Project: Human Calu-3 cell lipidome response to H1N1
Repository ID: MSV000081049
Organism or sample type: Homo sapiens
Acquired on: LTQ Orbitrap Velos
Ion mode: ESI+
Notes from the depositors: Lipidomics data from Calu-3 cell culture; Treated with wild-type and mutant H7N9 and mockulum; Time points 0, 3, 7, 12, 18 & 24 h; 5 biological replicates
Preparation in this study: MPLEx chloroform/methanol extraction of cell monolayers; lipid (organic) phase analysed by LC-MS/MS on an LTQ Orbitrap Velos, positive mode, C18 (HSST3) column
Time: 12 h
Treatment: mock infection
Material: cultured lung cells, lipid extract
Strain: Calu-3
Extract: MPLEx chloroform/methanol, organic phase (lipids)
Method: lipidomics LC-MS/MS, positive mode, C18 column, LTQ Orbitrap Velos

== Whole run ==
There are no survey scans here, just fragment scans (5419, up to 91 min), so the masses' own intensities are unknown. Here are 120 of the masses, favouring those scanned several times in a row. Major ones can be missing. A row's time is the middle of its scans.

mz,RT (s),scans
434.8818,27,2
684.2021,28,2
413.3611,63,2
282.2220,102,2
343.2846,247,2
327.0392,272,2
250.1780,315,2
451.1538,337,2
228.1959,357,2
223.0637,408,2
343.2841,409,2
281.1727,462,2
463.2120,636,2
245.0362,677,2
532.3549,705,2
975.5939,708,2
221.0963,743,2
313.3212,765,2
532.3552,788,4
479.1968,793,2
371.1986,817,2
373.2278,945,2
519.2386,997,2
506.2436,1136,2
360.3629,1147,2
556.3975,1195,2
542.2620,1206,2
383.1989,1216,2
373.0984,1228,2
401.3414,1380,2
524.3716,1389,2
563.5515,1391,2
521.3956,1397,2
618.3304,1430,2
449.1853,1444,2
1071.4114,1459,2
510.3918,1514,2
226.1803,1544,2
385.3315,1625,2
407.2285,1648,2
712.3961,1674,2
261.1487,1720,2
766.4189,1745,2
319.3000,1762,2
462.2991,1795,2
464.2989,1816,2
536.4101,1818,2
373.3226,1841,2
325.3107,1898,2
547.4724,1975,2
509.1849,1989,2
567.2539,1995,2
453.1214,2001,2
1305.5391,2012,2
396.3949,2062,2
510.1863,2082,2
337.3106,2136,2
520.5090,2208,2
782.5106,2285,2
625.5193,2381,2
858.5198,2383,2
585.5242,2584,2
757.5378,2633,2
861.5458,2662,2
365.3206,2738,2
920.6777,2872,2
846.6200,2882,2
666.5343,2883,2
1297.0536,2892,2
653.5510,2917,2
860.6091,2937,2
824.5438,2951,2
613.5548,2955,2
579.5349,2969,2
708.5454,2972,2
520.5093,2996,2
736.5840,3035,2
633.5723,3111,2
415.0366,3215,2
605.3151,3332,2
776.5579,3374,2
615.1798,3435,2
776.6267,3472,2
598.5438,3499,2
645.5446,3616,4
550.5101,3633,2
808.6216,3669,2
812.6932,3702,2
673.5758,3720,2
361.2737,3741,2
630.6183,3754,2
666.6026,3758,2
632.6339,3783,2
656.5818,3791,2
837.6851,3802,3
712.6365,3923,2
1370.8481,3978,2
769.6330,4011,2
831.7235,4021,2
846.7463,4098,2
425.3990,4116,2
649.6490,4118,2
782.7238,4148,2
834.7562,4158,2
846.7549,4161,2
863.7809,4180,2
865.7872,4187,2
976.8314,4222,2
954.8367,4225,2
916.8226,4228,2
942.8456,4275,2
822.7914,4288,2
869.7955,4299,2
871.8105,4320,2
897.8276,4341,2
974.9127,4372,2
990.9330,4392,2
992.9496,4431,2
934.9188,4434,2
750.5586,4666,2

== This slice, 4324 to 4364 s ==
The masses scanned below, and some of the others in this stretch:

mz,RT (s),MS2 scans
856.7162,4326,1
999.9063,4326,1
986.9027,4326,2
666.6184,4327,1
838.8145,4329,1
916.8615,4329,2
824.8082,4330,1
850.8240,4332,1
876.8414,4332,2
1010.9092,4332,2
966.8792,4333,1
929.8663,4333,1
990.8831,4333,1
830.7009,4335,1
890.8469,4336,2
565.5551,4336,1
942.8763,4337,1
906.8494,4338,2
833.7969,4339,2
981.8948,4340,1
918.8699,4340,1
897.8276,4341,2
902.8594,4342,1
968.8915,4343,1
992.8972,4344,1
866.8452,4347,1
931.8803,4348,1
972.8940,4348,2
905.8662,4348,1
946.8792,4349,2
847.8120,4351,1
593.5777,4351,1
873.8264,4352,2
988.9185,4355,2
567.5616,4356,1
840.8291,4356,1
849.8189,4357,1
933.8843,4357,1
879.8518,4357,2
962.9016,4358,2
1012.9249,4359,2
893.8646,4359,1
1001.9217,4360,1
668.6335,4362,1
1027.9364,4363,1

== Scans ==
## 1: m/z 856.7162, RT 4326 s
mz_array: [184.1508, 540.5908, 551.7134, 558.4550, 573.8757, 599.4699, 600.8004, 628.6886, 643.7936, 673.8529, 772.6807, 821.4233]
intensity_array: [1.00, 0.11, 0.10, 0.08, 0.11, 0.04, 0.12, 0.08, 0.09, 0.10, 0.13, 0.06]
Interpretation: Ion formula probably C50H99NO7P+. This scan alone may not settle the call.

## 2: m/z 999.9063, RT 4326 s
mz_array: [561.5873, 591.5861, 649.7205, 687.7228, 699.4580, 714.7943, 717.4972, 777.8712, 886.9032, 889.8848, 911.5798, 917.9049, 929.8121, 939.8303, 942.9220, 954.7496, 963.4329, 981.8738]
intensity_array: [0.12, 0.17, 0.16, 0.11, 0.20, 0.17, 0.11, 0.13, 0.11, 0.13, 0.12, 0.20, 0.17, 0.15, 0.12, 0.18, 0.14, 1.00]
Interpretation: Ion formula probably C63H119N2O6+. Another ion of the same compound would help confirm this.
Peak formulas, by exact mass: 591.5861: C43H75+; 649.7205: C45H93O+; 889.8848: C61H113N2O+; 917.9049: C59H117N2O4+ (loss of C4H2O2); 981.8738: C63H115NO6+•

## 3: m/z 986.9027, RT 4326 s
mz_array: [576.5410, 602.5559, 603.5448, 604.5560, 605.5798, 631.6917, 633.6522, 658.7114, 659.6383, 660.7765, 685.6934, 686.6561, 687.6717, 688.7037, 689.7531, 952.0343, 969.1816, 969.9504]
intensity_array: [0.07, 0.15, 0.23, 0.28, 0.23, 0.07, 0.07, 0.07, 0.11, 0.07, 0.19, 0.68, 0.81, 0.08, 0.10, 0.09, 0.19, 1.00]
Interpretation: Ion formula probably C63H118NO6+. What was isolated is the M+2 isotope of that ion.

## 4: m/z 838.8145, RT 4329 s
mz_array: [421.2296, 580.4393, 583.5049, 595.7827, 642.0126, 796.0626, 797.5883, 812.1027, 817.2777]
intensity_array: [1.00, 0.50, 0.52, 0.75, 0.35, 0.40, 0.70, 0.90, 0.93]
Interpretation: Ion formula probably C53H106NO5+. What was isolated is the M+2 isotope of that ion.

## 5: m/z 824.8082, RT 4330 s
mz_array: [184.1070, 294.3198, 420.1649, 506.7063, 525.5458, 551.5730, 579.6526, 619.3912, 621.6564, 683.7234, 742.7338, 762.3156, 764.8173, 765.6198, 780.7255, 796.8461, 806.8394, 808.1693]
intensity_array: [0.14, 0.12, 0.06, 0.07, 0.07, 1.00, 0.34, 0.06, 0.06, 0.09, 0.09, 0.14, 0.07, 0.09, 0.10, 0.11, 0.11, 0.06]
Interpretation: Ion formula probably C52H106NO5+. This scan alone may not settle the call.

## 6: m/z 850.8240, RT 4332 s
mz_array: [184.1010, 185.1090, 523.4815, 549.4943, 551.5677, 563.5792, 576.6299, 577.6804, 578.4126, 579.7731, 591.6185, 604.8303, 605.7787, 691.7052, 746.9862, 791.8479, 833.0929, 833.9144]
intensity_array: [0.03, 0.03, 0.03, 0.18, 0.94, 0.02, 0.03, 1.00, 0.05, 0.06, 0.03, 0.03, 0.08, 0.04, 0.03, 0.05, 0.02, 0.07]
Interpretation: Ion formula probably C54H108NO5+. This scan alone may not settle the call.

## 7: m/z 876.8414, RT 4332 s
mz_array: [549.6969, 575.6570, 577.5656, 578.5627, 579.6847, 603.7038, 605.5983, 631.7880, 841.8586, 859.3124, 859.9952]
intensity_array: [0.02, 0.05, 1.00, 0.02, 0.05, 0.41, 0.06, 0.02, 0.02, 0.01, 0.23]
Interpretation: Ion formula probably C56H110NO5+. This scan alone may not settle the call.

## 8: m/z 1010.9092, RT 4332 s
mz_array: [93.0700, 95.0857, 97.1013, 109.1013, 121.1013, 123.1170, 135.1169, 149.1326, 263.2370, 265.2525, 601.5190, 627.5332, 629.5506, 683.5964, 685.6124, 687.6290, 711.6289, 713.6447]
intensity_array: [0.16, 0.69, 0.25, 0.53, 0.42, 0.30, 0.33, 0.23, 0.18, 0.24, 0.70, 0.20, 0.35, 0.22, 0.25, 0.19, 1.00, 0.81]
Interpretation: Lipid: TG 62:5 (C65H116O6, [M+NH4]+).
Peak formulas, by exact mass: 93.0700: C7H9+; 95.0857: C7H11+; 97.1013: C7H13+; 109.1013: C8H13+; 121.1013: C9H13+; 123.1170: C9H15+; 135.1169: C10H15+; 149.1326: C11H17+; 263.2370: C18H31O+; 265.2525: C18H33O+; 601.5190: C39H69O4+; 627.5332: C41H71O4+; 629.5506: C41H73O4+; 683.5964: C45H79O4+; 685.6124: C45H81O4+; 687.6290: C45H83O4+; 711.6289: C47H83O4+; 713.6447: C47H85O4+

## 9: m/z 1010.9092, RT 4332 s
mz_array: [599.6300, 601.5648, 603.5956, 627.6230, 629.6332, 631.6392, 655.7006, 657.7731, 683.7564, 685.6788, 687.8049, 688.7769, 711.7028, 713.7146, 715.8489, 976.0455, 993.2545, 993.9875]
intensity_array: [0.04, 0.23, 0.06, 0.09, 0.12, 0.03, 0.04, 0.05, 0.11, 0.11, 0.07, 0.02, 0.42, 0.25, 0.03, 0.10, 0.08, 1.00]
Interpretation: Ion formula probably C65H120NO6+.

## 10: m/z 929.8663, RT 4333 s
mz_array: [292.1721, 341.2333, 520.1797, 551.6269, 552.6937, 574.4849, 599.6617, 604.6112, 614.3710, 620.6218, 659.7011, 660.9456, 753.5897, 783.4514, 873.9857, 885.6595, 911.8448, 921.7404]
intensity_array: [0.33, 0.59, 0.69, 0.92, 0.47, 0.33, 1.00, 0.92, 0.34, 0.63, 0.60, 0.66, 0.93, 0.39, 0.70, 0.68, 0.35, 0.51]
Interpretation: Ion formula probably C59H113N2O5+. Another ion of the same compound would help confirm this.

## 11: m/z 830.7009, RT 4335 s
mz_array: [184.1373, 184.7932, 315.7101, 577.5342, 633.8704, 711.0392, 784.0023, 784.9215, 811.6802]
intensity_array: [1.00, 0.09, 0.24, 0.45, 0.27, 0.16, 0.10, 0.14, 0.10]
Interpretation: Ion formula probably C48H97NO7P+. This scan alone may not settle the call.

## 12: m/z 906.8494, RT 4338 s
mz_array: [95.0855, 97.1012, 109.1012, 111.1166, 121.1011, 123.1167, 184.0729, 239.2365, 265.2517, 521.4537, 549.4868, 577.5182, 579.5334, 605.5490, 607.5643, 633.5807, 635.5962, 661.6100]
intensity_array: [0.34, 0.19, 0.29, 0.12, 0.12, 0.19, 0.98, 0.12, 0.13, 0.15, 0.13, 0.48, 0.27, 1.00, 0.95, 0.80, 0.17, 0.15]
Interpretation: triacylglycerol; TG 54:1; C57H108O6; [M+NH4]+.
Peak formulas, by exact mass: 95.0855: C7H11+; 97.1012: C7H13+; 109.1012: C8H13+; 111.1166: C8H15+; 121.1011: C9H13+; 123.1167: C9H15+; 239.2365: C16H31O+; 265.2517: C18H33O+; 549.4868: C35H65O4+; 577.5182: C37H69O4+; 579.5334: C37H71O4+; 605.5490: C39H73O4+; 607.5643: C39H75O4+; 633.5807: C41H77O4+; 635.5962: C41H79O4+; 661.6100: C43H81O4+

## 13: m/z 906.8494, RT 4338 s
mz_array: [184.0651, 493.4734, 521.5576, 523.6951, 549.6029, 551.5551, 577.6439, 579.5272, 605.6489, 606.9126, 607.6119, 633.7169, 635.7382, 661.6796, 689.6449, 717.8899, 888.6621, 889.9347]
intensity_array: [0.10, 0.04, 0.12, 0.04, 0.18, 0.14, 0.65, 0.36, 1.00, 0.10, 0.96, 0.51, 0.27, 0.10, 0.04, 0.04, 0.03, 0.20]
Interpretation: The ion is C57H112NO6+.

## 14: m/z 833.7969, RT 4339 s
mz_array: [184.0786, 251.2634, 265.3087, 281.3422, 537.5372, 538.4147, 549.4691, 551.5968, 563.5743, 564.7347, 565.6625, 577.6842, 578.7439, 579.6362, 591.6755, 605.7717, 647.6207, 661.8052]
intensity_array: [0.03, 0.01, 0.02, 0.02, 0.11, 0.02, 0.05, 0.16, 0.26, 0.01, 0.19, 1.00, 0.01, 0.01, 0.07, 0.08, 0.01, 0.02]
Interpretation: Ion formula probably C54H105O5+. Another ion of the same compound would help confirm this.

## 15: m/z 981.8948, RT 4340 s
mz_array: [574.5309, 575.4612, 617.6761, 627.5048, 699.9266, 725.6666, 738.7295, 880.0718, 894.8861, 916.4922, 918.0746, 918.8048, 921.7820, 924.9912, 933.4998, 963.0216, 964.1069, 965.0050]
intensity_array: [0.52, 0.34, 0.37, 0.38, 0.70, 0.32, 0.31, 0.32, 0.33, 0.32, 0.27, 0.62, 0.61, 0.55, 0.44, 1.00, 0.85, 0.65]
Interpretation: Ion formula probably C63H117N2O5+. Another ion of the same compound would help confirm this.

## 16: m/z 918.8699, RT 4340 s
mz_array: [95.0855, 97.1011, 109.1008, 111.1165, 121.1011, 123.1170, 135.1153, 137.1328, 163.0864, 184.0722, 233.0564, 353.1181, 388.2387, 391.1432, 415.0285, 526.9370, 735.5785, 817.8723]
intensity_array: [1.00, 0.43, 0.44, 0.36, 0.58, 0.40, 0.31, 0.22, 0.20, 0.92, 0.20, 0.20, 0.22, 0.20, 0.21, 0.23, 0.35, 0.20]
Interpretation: By mass alone: 137.1328 C10H17+, 123.1170 C9H15+, 121.1011 C9H13+, 111.1165 C8H15+, 109.1008 C8H13+, 97.1011 C7H13+, 95.0855 C7H11+.

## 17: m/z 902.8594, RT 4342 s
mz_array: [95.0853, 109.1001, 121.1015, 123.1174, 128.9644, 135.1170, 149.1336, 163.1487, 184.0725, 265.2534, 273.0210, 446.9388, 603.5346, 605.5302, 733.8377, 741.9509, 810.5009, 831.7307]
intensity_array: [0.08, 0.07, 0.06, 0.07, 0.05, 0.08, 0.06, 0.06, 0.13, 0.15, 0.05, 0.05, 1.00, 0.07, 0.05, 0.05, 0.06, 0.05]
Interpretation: By mass alone: 163.1487 C12H19+, 135.1170 C10H15+, 123.1174 C9H15+, 121.1015 C9H13+, 95.0853 C7H11+.

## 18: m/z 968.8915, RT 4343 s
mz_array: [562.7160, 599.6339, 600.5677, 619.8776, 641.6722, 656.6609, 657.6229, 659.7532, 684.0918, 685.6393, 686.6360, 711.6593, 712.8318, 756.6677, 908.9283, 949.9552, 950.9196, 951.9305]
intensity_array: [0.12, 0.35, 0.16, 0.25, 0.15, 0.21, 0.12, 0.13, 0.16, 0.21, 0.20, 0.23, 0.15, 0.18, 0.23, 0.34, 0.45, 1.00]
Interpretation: Ion formula probably C63H116NO5+. What was isolated is the M+2 isotope of that ion.

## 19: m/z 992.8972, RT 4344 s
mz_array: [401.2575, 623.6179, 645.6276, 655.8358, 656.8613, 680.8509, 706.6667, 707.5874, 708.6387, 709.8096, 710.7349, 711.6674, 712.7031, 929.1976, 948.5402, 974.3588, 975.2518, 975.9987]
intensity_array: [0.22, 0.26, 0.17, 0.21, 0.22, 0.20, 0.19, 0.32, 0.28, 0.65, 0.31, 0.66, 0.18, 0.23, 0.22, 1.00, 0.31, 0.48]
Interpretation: Ion formula probably C65H118NO5+. This scan alone may not settle the call.

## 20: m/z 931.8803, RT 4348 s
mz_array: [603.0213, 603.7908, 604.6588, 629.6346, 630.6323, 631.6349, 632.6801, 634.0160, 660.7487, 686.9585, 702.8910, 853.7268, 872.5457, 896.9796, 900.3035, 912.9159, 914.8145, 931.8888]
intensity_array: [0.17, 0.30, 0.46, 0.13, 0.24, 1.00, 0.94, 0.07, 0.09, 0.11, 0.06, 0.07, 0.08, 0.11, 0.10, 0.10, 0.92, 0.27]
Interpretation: Ion formula probably C59H115N2O5+. Another ion of the same compound would help confirm this.

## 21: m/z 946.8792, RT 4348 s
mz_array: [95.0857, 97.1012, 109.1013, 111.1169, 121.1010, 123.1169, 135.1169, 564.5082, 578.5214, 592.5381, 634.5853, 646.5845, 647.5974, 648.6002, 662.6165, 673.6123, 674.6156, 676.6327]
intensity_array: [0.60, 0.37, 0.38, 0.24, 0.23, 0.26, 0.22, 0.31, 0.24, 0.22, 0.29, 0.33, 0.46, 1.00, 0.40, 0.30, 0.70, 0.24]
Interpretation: triacylglycerol; TG 57:2; C60H112O6; [M+NH4]+. Sum composition; the individual chains are not resolved.
Peak formulas, by exact mass: 95.0857: C7H11+; 97.1012: C7H13+; 109.1013: C8H13+; 111.1169: C8H15+; 121.1010: C9H13+; 123.1169: C9H15+; 135.1169: C10H15+; 647.5974: C42H79O4+; 673.6123: C44H81O4+

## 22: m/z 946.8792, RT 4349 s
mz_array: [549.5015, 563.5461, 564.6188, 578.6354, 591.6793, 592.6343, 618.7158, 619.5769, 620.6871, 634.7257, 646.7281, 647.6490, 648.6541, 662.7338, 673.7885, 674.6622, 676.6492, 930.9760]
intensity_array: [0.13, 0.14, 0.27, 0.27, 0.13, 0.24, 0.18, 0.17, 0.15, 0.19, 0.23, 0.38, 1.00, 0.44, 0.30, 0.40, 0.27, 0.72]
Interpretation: Ion formula probably C60H116NO6+.

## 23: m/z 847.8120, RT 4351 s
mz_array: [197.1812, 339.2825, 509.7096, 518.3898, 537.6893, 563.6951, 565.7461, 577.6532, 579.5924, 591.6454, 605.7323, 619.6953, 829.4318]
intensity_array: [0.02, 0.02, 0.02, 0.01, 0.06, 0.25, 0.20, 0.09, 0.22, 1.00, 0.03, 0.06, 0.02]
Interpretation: Ion formula probably C55H107O5+.
Peak formulas, by exact mass: 591.6454: C41H83O+

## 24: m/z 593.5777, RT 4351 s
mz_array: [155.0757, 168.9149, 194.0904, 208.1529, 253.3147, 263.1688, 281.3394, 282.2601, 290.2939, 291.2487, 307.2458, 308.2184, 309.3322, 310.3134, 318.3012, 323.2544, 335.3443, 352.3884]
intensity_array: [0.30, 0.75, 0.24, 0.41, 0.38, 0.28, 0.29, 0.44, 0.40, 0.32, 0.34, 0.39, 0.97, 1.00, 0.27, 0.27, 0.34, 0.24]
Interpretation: Unassigned.

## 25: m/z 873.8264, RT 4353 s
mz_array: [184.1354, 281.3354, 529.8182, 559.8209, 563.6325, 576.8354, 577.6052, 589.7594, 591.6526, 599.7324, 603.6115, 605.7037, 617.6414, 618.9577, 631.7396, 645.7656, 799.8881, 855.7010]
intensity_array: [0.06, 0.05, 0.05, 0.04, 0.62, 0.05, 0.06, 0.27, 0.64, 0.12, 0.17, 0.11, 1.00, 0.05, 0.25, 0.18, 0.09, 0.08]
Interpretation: Ion formula probably C57H109O5+.

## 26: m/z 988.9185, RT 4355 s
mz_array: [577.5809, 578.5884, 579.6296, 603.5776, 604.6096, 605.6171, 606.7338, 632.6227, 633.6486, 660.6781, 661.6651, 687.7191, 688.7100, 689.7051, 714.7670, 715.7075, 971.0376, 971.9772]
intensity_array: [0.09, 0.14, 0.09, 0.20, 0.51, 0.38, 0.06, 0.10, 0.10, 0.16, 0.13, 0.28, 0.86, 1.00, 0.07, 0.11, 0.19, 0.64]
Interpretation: The ion is C63H120NO6+. What was isolated is the M+2 isotope of that ion.

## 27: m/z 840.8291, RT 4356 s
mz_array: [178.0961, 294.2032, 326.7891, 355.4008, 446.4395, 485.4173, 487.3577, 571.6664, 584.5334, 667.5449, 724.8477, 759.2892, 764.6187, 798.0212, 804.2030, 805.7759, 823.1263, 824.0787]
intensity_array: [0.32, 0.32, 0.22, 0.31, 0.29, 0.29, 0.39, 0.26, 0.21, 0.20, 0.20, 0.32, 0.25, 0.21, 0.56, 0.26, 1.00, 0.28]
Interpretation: Ion formula probably C53H108NO5+. What was isolated is the M+2 isotope of that ion.

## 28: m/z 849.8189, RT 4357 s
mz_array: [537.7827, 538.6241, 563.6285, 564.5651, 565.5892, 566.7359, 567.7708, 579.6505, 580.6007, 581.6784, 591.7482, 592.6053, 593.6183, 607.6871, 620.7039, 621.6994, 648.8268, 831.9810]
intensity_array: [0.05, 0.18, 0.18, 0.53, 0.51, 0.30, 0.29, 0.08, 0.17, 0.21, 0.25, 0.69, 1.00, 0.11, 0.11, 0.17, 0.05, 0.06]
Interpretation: Ion formula probably C55H107O5+. What was isolated is the M+2 isotope of that ion.

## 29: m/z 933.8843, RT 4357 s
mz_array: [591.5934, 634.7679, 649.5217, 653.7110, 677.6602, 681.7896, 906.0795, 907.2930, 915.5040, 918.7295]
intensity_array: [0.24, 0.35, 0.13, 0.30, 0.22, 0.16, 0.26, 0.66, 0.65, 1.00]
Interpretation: Ion formula probably C60H117O6+.

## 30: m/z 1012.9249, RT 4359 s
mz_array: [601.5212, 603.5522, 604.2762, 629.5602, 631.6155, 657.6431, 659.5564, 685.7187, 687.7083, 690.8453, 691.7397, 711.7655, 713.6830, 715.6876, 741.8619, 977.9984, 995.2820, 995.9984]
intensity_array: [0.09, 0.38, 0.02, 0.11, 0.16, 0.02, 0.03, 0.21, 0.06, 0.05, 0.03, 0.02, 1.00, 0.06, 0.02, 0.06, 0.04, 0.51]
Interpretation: Likely formula C65H118O6 ([M+NH4]+, ion C65H122NO6+).
Peak formulas, by exact mass: 601.5212: C39H69O4+; 685.7187: C48H93O+; 713.6830: C48H89O3+

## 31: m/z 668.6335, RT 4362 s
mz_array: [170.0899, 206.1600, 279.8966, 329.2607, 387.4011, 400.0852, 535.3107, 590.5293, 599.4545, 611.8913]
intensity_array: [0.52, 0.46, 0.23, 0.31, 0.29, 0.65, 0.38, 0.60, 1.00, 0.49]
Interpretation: Ion formula probably C45H82NO2+. This scan alone may not settle the call.

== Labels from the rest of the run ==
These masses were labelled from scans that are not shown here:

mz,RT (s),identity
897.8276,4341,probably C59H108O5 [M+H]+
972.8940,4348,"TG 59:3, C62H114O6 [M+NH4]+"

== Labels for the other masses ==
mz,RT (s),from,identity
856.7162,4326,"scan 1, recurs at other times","tentatively C50H99NO7P+ (perhaps background, or a peak's tail)"
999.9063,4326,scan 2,tentatively C63H119N2O6+
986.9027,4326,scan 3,perhaps an isotope peak of C63H118NO6+
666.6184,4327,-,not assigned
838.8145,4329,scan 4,perhaps an isotope peak of C53H106NO5+
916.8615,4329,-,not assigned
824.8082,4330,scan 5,tentatively C52H106NO5+
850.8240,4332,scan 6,tentatively C54H108NO5+
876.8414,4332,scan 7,tentatively C56H110NO5+
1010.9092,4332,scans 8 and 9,"TG 62:5, C65H116O6 [M+NH4]+"
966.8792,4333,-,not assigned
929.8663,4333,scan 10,tentatively C59H113N2O5+
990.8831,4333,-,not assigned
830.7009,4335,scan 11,tentatively C48H97NO7P+
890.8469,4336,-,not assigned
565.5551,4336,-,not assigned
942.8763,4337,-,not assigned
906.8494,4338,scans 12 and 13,"TG 54:1, C57H108O6 [M+NH4]+"
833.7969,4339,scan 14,tentatively C54H105O5+
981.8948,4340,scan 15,tentatively C63H117N2O5+
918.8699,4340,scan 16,not assigned
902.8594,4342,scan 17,not assigned
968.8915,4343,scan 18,perhaps an isotope peak of C63H116NO5+
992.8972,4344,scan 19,tentatively C65H118NO5+
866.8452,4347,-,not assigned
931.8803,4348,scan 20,tentatively C59H115N2O5+
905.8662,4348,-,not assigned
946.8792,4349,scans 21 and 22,"TG 57:2, C60H112O6 [M+NH4]+"
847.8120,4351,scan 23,tentatively C55H107O5+
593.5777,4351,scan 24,not assigned
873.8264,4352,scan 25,tentatively C57H109O5+
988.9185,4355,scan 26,perhaps an isotope peak of C63H120NO6+
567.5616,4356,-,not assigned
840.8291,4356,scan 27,perhaps an isotope peak of C53H108NO5+
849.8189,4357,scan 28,perhaps an isotope peak of C55H107O5+
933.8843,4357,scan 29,tentatively C60H117O6+
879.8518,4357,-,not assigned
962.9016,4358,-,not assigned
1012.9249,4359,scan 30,probably C65H118O6 [M+NH4]+
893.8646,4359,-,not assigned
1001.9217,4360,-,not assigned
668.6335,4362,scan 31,tentatively C45H82NO2+
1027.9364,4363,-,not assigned